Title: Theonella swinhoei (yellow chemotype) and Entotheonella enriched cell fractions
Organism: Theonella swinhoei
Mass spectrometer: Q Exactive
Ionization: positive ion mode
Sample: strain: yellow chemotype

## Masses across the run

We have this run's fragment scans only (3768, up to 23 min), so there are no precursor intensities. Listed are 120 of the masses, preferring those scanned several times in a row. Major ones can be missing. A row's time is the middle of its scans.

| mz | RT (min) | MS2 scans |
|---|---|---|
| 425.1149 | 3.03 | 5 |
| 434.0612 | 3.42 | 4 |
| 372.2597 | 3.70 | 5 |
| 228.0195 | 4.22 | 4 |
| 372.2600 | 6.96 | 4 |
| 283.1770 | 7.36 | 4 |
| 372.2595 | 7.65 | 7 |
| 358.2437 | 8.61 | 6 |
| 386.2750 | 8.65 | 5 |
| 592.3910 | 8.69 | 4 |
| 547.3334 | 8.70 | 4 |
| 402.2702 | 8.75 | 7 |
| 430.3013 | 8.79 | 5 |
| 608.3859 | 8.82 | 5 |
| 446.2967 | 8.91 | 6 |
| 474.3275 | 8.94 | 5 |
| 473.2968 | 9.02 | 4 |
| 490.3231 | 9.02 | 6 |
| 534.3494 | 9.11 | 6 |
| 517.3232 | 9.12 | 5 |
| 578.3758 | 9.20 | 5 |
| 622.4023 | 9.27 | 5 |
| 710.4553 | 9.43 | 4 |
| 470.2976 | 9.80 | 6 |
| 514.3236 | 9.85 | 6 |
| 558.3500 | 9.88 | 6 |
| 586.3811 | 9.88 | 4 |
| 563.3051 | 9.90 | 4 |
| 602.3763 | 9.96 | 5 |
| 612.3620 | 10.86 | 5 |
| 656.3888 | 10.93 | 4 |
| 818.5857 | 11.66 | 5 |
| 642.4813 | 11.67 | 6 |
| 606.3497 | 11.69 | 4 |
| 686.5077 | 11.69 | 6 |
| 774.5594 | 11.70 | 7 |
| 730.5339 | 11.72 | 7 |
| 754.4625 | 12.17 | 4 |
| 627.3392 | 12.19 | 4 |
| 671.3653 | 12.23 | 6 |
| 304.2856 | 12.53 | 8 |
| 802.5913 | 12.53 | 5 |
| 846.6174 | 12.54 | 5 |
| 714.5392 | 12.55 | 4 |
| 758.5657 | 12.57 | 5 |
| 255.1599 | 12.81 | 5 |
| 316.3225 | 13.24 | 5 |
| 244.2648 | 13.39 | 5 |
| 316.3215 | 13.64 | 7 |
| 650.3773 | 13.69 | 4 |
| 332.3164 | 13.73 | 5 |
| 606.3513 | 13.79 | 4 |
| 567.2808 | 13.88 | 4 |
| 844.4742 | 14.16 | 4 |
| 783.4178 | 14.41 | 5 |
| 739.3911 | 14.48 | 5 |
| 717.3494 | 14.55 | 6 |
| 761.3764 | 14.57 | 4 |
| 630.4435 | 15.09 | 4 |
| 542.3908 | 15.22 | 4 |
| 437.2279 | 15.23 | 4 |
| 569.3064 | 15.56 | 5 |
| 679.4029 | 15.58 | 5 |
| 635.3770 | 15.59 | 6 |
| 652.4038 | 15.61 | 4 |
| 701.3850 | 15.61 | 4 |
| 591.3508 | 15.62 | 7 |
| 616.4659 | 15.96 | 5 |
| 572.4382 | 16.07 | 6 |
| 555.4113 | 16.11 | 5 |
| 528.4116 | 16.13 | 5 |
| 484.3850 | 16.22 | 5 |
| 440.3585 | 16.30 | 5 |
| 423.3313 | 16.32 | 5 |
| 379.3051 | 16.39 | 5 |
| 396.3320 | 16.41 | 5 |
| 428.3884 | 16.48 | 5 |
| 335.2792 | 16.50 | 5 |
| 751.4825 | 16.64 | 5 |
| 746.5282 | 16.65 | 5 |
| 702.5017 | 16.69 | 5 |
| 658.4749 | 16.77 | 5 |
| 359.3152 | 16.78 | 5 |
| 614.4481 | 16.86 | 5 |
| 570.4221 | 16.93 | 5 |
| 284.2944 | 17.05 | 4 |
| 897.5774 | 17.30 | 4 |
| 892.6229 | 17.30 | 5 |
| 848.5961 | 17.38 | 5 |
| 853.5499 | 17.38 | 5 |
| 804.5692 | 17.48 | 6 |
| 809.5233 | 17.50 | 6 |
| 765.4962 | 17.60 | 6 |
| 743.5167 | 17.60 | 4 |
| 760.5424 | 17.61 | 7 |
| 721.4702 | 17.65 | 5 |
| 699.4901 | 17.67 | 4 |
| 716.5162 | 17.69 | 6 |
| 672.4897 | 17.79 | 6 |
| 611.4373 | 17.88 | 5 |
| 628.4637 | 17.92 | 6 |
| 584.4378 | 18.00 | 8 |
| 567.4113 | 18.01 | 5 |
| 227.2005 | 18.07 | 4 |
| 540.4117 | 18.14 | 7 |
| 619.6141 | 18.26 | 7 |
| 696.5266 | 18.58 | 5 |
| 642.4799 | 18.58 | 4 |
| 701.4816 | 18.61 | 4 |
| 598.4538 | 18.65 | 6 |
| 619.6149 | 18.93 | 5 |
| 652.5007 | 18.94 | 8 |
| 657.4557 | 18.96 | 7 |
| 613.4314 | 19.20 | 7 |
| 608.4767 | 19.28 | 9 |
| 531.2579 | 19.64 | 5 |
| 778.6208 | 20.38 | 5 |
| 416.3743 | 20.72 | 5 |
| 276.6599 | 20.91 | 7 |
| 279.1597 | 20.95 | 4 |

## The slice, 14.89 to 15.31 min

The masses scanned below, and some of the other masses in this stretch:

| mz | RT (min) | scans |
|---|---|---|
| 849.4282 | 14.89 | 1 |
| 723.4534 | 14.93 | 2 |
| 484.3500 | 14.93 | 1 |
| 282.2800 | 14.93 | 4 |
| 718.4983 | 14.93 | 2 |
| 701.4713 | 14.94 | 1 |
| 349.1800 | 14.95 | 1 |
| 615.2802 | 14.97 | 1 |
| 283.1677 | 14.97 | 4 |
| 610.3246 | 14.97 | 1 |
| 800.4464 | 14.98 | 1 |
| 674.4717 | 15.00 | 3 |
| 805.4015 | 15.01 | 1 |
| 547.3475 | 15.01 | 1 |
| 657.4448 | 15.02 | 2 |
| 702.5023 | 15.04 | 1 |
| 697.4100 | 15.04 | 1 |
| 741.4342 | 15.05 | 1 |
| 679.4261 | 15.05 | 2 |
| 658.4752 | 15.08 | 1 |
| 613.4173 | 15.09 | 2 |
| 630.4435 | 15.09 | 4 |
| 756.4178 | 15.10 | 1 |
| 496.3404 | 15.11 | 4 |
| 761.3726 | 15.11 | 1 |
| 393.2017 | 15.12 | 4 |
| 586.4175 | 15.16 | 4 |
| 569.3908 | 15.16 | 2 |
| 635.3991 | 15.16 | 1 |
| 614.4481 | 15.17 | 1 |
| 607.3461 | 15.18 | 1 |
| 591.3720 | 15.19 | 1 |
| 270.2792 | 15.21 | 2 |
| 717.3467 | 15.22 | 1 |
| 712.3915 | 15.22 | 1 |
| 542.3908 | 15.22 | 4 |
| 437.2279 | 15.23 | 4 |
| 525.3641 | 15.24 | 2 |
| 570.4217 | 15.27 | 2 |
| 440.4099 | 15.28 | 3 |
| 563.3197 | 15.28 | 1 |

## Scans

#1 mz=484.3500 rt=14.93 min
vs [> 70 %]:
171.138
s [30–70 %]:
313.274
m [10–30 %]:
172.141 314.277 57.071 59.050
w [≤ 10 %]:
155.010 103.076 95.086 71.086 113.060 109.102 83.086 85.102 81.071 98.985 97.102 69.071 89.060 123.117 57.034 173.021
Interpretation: Small ions: 113.060 C6H9O2+, 109.102 C8H13+, 103.076 C5H11O2+, 95.086 C7H11+, 85.102 C6H13+, 83.086 C6H11+, 81.071 C6H9+, 71.086 C5H11+, 59.050 C3H7O+, 57.071 C4H9+. No formula scored well. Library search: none.

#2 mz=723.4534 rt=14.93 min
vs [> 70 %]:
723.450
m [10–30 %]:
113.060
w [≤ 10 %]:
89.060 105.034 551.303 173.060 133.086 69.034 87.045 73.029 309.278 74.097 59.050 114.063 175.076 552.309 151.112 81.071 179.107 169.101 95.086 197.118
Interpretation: [M+Na]+ of C34H68O14; best candidate, uncertain: CCCCCCCCCC(=O)OCCOCCOCCOCCOCCOCCOCCOCCOCCOCCOCCOCCO. Another ion of the same compound would help confirm this. Estimated probability 0.67.
Assigned peaks:
59.050 C3H7O+
69.034 C4H5O+
73.029 C3H5O2+
87.045 C4H7O2+
89.060 C4H9O2+
105.034 C7H5O+
113.060 C6H9O2+
151.112 C10H15O+
173.060 C11H9O2+
175.076 C11H11O2+
309.278 C18H38NaO2+
551.303 C24H48NaO12+
723.450 C34H68NaO14+ precursor

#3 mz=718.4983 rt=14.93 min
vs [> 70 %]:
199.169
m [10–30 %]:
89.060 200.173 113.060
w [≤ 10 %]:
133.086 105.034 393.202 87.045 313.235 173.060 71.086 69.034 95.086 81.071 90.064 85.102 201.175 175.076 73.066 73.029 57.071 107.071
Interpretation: Appears at about the same time as scan 2, and together they fit one molecule, C34H68O14, as [M+Na]+ there and [M+NH4]+ here. [M+NH4]+ of C34H68O14; best candidate, uncertain: CCCCCCCCCC(=O)OCCOCCOCCOCCOCCOCCOCCOCCOCCOCCOCCOCCO. Estimated probability 0.60. Class: Fatty Acyls.
Assigned peaks:
89.060 C4H9O2+
105.034 C7H5O+
113.060 C6H9O2+
199.169 C12H23O2+
Candidates for C34H68O14 [M+NH4]+, with the chance of each:
CCCCCCCCCC(=O)OCCOCCOCCOCCOCCOCCOCCOCCOCCOCCOCCOCCO, p=0.60
other, p=0.40

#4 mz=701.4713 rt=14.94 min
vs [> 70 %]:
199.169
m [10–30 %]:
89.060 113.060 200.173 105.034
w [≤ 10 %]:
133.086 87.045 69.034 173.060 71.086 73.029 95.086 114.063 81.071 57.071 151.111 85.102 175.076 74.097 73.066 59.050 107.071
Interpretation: Appears at about the same time as scan 2, and the two masses fit one molecule, C34H68O14, as [M+Na]+ there and [M+H]+ here. [M+H]+ of C34H68O14, probably CCCCCCCCCC(=O)OCCOCCOCCOCCOCCOCCOCCOCCOCCOCCOCCOCCO. Estimated probability 0.72. Class: Fatty Acyls.
Assigned peaks:
87.045 C4H7O2+
89.060 C4H9O2+ (*CCOCCO)
105.034 C7H5O+
113.060 C6H9O2+
199.169 C12H23O2+ (*CCOC(=O)CCCCCCCCC)
Candidates for C34H68O14 [M+H]+, with the chance of each:
CCCCCCCCCC(=O)OCCOCCOCCOCCOCCOCCOCCOCCOCCOCCOCCOCCO, p=0.72
other, p=0.28

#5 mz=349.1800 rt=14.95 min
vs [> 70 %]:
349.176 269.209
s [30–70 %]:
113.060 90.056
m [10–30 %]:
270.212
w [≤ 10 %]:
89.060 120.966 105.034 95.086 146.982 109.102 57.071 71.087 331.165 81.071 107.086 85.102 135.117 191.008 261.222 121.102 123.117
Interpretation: Small ions: 113.060 C6H9O2+, 90.056 C3H8NO2+, 89.060 C4H9O2+. No formula scored well. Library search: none.

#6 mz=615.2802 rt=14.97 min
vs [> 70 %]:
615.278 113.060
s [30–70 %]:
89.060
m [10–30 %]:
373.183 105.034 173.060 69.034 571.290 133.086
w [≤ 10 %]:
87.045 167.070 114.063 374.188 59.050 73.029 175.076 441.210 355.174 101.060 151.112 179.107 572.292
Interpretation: Neutral losses: CO2 to 571.290. Small ions: 113.060 C6H9O2+, 101.060 C5H9O2+, 89.060 C4H9O2+, 87.045 C4H7O2+, 73.029 C3H5O2+, 69.034 C4H5O+, 59.050 C3H7O+. Commonly read as 89.060 (polyethylene glycol unit), though other structures fit. No formula scored well. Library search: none.

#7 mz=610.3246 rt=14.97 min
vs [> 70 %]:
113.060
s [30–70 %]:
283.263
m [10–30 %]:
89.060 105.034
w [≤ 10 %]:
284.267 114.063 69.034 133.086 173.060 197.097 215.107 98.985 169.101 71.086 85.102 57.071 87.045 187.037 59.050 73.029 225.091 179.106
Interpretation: Small ions: 113.060 C6H9O2+, 89.060 C4H9O2+, 69.034 C4H5O+. Commonly read as 89.060 (polyethylene glycol unit), though other structures fit. No formula scored well. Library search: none.

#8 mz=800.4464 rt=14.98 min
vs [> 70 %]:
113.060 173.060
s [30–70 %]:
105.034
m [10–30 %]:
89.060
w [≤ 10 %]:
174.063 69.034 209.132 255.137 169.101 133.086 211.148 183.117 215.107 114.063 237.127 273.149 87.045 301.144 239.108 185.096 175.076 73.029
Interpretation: Small ions: 169.101 C13H13+, 113.060 C6H9O2+, 89.060 C4H9O2+, 69.034 C4H5O+. Commonly read as 89.060 (polyethylene glycol unit), though other structures fit. No formula scored well. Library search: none.

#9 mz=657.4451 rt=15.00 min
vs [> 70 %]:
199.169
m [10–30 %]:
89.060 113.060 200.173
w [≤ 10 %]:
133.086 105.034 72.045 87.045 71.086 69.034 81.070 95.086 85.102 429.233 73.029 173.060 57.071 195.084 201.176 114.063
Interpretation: [M+H]+ of C32H64O13, probably CCCCCCCCCC(=O)OCCOCCOCCOCCOCCOCCOCCOCCOCCOCCOCCO. Estimated probability 0.71.
Assigned peaks:
89.060 C4H9O2+ (*CCOCCO)
105.034 C7H5O+
113.060 C6H9O2+
199.169 C12H23O2+ (*CCOC(=O)CCCCCCCCC)
Candidates for C32H64O13 [M+H]+, with the chance of each:
CCCCCCCCCC(=O)OCCOCCOCCOCCOCCOCCOCCOCCOCCOCCOCCO, p=0.71
other, p=0.29

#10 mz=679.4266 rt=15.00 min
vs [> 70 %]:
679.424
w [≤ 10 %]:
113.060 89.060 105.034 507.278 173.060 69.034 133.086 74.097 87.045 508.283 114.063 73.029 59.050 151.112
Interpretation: Appears at about the same time as scan 9, and the two masses fit one molecule, C32H64O13, as [M+H]+ there and [M+Na]+ here. [M+Na]+ of C32H64O13; best candidate, uncertain: CCCCCCCCCC(=O)OCCOCCOCCOCCOCCOCCOCCOCCOCCOCCOCCO. Another ion of the same compound would help confirm this. Estimated probability 0.68.
Assigned peaks:
59.050 C3H7O+
69.034 C4H5O+
73.029 C3H5O2+
87.045 C4H7O2+
89.060 C4H9O2+
105.034 C7H5O+
113.060 C6H9O2+
151.112 C10H15O+
173.060 C11H9O2+
507.278 C22H44NaO11+
679.424 C32H64NaO13+ precursor

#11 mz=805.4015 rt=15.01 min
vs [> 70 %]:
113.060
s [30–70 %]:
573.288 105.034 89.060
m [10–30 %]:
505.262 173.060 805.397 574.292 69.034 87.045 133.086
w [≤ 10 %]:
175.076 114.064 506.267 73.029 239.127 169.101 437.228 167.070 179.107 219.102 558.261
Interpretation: Small ions: 169.101 C13H13+, 113.060 C6H9O2+, 89.060 C4H9O2+, 87.045 C4H7O2+, 73.029 C3H5O2+, 69.034 C4H5O+. Commonly read as 89.060 (polyethylene glycol unit), though other structures fit. No formula scored well. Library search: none.

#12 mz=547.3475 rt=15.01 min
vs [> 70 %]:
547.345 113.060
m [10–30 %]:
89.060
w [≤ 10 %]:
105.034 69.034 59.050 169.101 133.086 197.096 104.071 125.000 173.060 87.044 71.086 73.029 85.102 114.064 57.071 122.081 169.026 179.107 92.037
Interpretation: [M+Na]+ of C26H52O10; best candidate, uncertain: CCCCCCCCC(=O)OCCOCCOCCOCCOCCOCCOCCOCCOC. Estimated probability 0.67. Class: Fatty Acyls. Another ion of the same compound would help confirm this.
Assigned peaks:
59.050 C3H7O+
69.034 C4H5O+
71.086 C5H11+
87.044 C4H7O2+
89.060 C4H9O2+
105.034 C7H5O+
113.060 C6H9O2+
169.101 C13H13+
173.060 C11H9O2+
197.096 C14H13O+
547.345 C26H52NaO10+ precursor

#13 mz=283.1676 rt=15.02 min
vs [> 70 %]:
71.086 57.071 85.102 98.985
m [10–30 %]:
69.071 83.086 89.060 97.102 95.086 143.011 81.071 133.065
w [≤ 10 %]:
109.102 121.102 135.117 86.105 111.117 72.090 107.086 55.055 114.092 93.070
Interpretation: Small ions: 135.117 C10H15+, 121.102 C9H13+, 114.092 C6H12NO+, 111.117 C8H15+, 109.102 C8H13+, 107.086 C8H11+, 97.102 C7H13+, 95.086 C7H11+, 93.070 C7H9+, 89.060 C4H9O2+, 85.102 C6H13+, 83.086 C6H11+, 81.071 C6H9+, 71.086 C5H11+, 69.071 C5H9+, 57.071 C4H9+, 55.055 C4H7+. Commonly read as 89.060 (polyethylene glycol unit), though other structures fit. Ranked ion formulas (unconfirmed): C12H28O5P+, score 0.40. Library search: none.

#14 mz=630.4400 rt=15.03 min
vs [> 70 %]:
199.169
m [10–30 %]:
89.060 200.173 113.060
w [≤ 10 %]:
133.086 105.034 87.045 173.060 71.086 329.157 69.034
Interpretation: [M+NH4]+ of C30H60O12, probably CCCCCCCCCC(=O)OCCOCCOCCOCCOCCOCCOCCOCCOCCOCCO. Estimated probability 0.73. Class: Fatty Acyls.
Assigned peaks:
89.060 C4H9O2+ (*CCOCCO)
113.060 C6H9O2+
199.169 C12H23O2+ (*CCOC(=O)CCCCCCCCC)
Candidates for C30H60O12 [M+NH4]+, with the chance of each:
CCCCCCCCCC(=O)OCCOCCOCCOCCOCCOCCOCCOCCOCCOCCO, p=0.73
other, p=0.27

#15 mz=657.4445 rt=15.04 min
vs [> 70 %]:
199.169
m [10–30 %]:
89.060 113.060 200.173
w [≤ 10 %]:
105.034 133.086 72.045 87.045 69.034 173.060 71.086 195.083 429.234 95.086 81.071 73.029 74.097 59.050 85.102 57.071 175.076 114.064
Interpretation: [M+H]+ of C32H64O13, probably CCCCCCCCCC(=O)OCCOCCOCCOCCOCCOCCOCCOCCOCCOCCOCCO. Estimated probability 0.70.
Assigned peaks:
89.060 C4H9O2+ (*CCOCCO)
105.034 C7H5O+
113.060 C6H9O2+
199.169 C12H23O2+ (*CCOC(=O)CCCCCCCCC)
Candidates for C32H64O13 [M+H]+, with the chance of each:
CCCCCCCCCC(=O)OCCOCCOCCOCCOCCOCCOCCOCCOCCOCCOCCO, p=0.70
other, p=0.30

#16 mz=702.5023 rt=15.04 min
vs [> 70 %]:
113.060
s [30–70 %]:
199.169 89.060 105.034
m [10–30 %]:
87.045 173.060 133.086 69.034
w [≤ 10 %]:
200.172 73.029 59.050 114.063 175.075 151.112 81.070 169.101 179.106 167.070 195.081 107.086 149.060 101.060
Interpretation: [M+NH4]+ of C34H68O13; a weak lead is CCCCCCCCCCCC(=O)OCCOCCOCCOCCOCCOCCOCCOCCOCCOCCOCCO or something close to it. Estimated probability 0.68.
Assigned peaks:
59.050 C3H7O+
69.034 C4H5O+
73.029 C3H5O2+
81.070 C6H9+
87.045 C4H7O2+
89.060 C4H9O2+
105.034 C7H5O+
113.060 C6H9O2+
151.112 C10H15O+
173.060 C11H9O2+
175.075 C11H11O2+
179.106 C11H15O2+
199.169 C12H23O2+

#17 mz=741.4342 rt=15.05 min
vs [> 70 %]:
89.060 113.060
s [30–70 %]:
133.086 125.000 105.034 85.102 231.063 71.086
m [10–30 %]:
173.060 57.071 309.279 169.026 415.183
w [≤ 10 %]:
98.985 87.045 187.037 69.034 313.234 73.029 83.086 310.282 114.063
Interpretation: Small ions: 113.060 C6H9O2+, 89.060 C4H9O2+, 87.045 C4H7O2+, 85.102 C6H13+, 83.086 C6H11+, 73.029 C3H5O2+, 71.086 C5H11+, 69.034 C4H5O+, 57.071 C4H9+. Commonly read as 89.060 (polyethylene glycol unit), though other structures fit. No formula scored well. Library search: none.

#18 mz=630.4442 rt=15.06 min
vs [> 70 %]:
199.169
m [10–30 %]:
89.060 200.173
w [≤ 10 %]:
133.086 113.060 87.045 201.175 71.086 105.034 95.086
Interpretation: [M+NH4]+ of C30H60O12, probably CCCCCCCCCC(=O)OCCOCCOCCOCCOCCOCCOCCOCCOCCOCCO. Estimated probability 0.73. Class: Fatty Acyls.
Assigned peaks:
89.060 C4H9O2+ (*CCOCCO)
113.060 C6H9O2+
199.169 C12H23O2+ (*CCOC(=O)CCCCCCCCC)
Candidates for C30H60O12 [M+NH4]+, with the chance of each:
CCCCCCCCCC(=O)OCCOCCOCCOCCOCCOCCOCCOCCOCCOCCO, p=0.73
other, p=0.27

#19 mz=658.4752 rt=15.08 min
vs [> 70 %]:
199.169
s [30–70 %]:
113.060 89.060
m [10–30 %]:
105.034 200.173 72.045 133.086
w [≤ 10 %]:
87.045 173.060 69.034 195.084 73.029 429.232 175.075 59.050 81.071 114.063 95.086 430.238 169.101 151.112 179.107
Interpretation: Best ion formula, uncertain: C32H68NO12+. Estimated probability 0.58.
Assigned peaks:
69.034 C4H5O+
73.029 C3H5O2+
87.045 C4H7O2+
89.060 C4H9O2+
105.034 C7H5O+
113.060 C6H9O2+
173.060 C11H9O2+
199.169 C12H23O2+

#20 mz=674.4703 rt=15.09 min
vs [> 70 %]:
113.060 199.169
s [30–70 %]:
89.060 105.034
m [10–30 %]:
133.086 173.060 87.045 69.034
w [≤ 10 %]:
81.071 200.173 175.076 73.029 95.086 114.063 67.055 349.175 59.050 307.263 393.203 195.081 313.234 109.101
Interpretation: Elutes with scan 9, and together they fit one molecule, C32H64O13, as [M+H]+ there and [M+NH4]+ here. [M+NH4]+ of C32H64O13; best candidate, uncertain: CCCCCCCCCC(=O)OCCOCCOCCOCCOCCOCCOCCOCCOCCOCCOCCO. Estimated probability 0.69. Class: Fatty Acyls. This scan alone may not settle the call.
Assigned peaks:
59.050 C3H7O+
67.055 C5H7+
69.034 C4H5O+
73.029 C3H5O2+
81.071 C6H9+
87.045 C4H7O2+
89.060 C4H9O2+
95.086 C7H11+
105.034 C7H5O+
109.101 C8H13+
113.060 C6H9O2+
173.060 C11H9O2+
175.076 C11H11O2+
195.081 C14H11O+
199.169 C12H23O2+
Candidates for C32H64O13 [M+NH4]+, with the chance of each:
CCCCCCCCCC(=O)OCCOCCOCCOCCOCCOCCOCCOCCOCCOCCOCCO, p=0.69
other, p=0.31

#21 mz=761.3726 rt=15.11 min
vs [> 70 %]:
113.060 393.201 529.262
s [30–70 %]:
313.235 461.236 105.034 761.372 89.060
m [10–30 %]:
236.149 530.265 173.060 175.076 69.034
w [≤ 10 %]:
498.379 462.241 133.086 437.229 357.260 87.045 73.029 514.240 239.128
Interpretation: Small ions: 113.060 C6H9O2+, 89.060 C4H9O2+, 87.045 C4H7O2+, 73.029 C3H5O2+, 69.034 C4H5O+. Commonly read as 89.060 (polyethylene glycol unit), though other structures fit. No formula scored well. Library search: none.

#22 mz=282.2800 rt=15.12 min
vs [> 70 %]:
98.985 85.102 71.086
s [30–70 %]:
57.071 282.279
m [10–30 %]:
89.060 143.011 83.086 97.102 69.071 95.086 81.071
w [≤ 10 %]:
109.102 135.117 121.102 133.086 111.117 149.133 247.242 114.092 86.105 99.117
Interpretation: The ion is C18H36NO+. Estimated probability 0.99.
Assigned peaks:
57.071 C4H9+
69.071 C5H9+
71.086 C5H11+
81.071 C6H9+
83.086 C6H11+
85.102 C6H13+
95.086 C7H11+
97.102 C7H13+
99.117 C7H15+
109.102 C8H13+
111.117 C8H15+
114.092 C6H12NO+
121.102 C9H13+
135.117 C10H15+
149.133 C11H17+
247.242 C18H31+ loss of H2O + NH3
282.279 C18H36NO+ precursor

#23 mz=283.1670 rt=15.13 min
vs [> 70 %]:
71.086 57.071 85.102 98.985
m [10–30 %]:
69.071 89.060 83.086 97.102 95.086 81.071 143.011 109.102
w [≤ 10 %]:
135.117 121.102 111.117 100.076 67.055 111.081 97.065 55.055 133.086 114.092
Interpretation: Best ion formula, uncertain: C12H28O5P+. The call may need more than this one scan. Estimated probability 0.60.
Assigned peaks:
55.055 C4H7+
57.071 C4H9+
67.055 C5H7+
69.071 C5H9+
71.086 C5H11+
81.071 C6H9+
83.086 C6H11+
85.102 C6H13+
89.060 C4H9O2+
95.086 C7H11+
97.065 C6H9O+
97.102 C7H13+
98.985 H4O4P+
109.102 C8H13+
111.081 C7H11O+
111.117 C8H15+
121.102 C9H13+
135.117 C10H15+
143.011 C2H8O5P+

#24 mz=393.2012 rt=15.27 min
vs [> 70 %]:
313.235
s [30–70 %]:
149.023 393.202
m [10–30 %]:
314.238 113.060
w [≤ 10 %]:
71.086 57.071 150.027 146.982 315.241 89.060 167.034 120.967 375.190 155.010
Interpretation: Likely formula C16H35O7P ([M+Na]+, ion C16H35NaO7P+). Estimated probability 0.99. Class: Organic phosphoric acids and derivatives.
Assigned peaks:
57.071 C4H9+
71.086 C5H11+
113.060 C6H9O2+
313.235 C16H34NaO4+ loss of HPO3
393.202 C16H35NaO7P+ precursor
Candidates for C16H35O7P [M+Na]+, with the chance of each:
2-[2-(2-decoxyethoxy)ethoxy]ethyl dihydrogen phosphate, CCCCCCCCCCOCCOCCOCCOP(=O)(O)O (in silico), p=0.16
CCCCCC(CCC)COCCOCCOCCOP(=O)(O)O (in silico), p=0.03
other, p=0.81

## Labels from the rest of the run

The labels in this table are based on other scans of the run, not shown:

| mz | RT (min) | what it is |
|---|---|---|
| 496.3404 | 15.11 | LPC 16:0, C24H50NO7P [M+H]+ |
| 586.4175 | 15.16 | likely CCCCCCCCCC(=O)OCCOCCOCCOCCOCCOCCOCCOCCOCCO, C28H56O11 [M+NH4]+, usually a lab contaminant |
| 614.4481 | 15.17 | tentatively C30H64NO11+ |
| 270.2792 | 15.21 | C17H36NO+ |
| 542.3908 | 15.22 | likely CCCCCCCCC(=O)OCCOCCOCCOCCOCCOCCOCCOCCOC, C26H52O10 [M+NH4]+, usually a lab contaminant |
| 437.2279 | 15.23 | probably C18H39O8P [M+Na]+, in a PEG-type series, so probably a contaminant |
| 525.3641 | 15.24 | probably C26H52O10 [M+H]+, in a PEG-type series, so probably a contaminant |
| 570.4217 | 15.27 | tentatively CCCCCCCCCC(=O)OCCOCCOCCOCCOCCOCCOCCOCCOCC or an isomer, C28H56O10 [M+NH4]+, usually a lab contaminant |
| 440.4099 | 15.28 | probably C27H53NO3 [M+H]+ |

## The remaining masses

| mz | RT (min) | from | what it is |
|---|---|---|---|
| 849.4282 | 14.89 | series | likely an ethoxylated polymer, one of a series 44.026 Da apart in neutral mass |
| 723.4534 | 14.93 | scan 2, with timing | probably [M+Na]+ of the molecule that gives 701.4713 (C34H68O14), usually a lab contaminant |
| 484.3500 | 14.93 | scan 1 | unknown |
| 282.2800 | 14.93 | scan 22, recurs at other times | C18H36NO+ (perhaps background, or a peak's tail) |
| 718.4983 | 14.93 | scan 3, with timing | probably [M+NH4]+ of the molecule that gives 701.4713 (C34H68O14), usually a lab contaminant |
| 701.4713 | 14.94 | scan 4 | likely CCCCCCCCCC(=O)OCCOCCOCCOCCOCCOCCOCCOCCOCCOCCOCCOCCO, C34H68O14 [M+H]+, usually a lab contaminant |
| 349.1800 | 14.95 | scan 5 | unknown |
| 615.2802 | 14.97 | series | likely an ethoxylated polymer, one of a series 44.026 Da apart in neutral mass |
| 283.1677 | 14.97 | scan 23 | tentatively C12H28O5P+ |
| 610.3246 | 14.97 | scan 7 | unknown |
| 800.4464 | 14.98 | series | likely an ethoxylated polymer, one of a series 44.026 Da apart in neutral mass |
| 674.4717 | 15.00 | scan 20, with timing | probably [M+NH4]+ of the molecule that gives 657.4448 (C32H64O13), usually a lab contaminant |
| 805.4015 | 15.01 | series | likely an ethoxylated polymer, one of a series 44.026 Da apart in neutral mass |
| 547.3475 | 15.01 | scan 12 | tentatively CCCCCCCCC(=O)OCCOCCOCCOCCOCCOCCOCCOCCOC, C26H52O10 [M+Na]+, usually a lab contaminant |
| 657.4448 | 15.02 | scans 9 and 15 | likely CCCCCCCCCC(=O)OCCOCCOCCOCCOCCOCCOCCOCCOCCOCCOCCO, C32H64O13 [M+H]+, usually a lab contaminant |
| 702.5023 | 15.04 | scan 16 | tentatively CCCCCCCCCCCC(=O)OCCOCCOCCOCCOCCOCCOCCOCCOCCOCCOCCO or an isomer, C34H68O13 [M+NH4]+, usually a lab contaminant |
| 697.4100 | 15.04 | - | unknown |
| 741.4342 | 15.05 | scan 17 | unknown |
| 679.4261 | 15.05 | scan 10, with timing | probably [M+Na]+ of the molecule that gives 657.4448 (C32H64O13), usually a lab contaminant |
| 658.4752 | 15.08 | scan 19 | tentatively C32H68NO12+ |
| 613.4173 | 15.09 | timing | probably [M+H]+ of the molecule that gives 630.4435 (C30H60O12), usually a lab contaminant |
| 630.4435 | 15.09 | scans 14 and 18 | likely CCCCCCCCCC(=O)OCCOCCOCCOCCOCCOCCOCCOCCOCCOCCO, C30H60O12 [M+NH4]+, usually a lab contaminant |
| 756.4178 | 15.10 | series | likely an ethoxylated polymer, one of a series 44.026 Da apart in neutral mass |
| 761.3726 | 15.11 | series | likely an ethoxylated polymer, one of a series 44.026 Da apart in neutral mass |
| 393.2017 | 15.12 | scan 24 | probably C16H35O7P [M+Na]+, in a PEG-type series, so probably a contaminant |
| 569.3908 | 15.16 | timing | probably [M+H]+ of the molecule that gives 586.4175 (likely CCCCCCCCCC(=O)OCCOCCOCCOCCOCCOCCOCCOCCOCCO), usually a lab contaminant |
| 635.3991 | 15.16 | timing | probably [M+Na]+ of the molecule that gives 630.4435 (C30H60O12), usually a lab contaminant |
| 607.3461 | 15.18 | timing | probably [M+K]+ of the molecule that gives 586.4175 (likely CCCCCCCCCC(=O)OCCOCCOCCOCCOCCOCCOCCOCCOCCO), usually a lab contaminant |
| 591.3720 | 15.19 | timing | probably [M+Na]+ of the molecule that gives 586.4175 (likely CCCCCCCCCC(=O)OCCOCCOCCOCCOCCOCCOCCOCCOCCO), usually a lab contaminant |
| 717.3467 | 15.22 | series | likely an ethoxylated polymer, one of a series 44.026 Da apart in neutral mass |
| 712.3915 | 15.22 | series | likely an ethoxylated polymer, one of a series 44.026 Da apart in neutral mass |
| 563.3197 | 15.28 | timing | probably [M+K]+ of the molecule that gives 542.3908 (likely CCCCCCCCC(=O)OCCOCCOCCOCCOCCOCCOCCOCCOC), usually a lab contaminant |

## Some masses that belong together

- At 14.94 min, 3 masses probably come from one molecule, likely CCCCCCCCCC(=O)OCCOCCOCCOCCOCCOCCOCCOCCOCCOCCOCCOCCO (C34H68O14), usually a lab contaminant: 701.4713 [M+H]+, 723.4534 [M+Na]+ and 718.4983 [M+NH4]+.
- At 15.02 min, 3 masses probably come from one molecule, likely CCCCCCCCCC(=O)OCCOCCOCCOCCOCCOCCOCCOCCOCCOCCOCCO (C32H64O13), usually a lab contaminant: 657.4448 [M+H]+, 679.4261 [M+Na]+ and 674.4717 [M+NH4]+.
- At 15.09 min, 3 masses probably come from one molecule, likely CCCCCCCCCC(=O)OCCOCCOCCOCCOCCOCCOCCOCCOCCOCCO (C30H60O12), usually a lab contaminant: 630.4435 [M+NH4]+, 613.4173 [M+H]+ and 635.3991 [M+Na]+.
- At 15.16 min, 4 masses probably come from one molecule, likely CCCCCCCCCC(=O)OCCOCCOCCOCCOCCOCCOCCOCCOCCO (C28H56O11), usually a lab contaminant: 586.4175 [M+NH4]+, 569.3908 [M+H]+, 591.3720 [M+Na]+ and 607.3461 [M+K]+.
- At 15.22 min, 2 masses probably come from one molecule, likely CCCCCCCCC(=O)OCCOCCOCCOCCOCCOCCOCCOCCOC (C26H52O10), usually a lab contaminant: 542.3908 [M+NH4]+ and 563.3197 [M+K]+.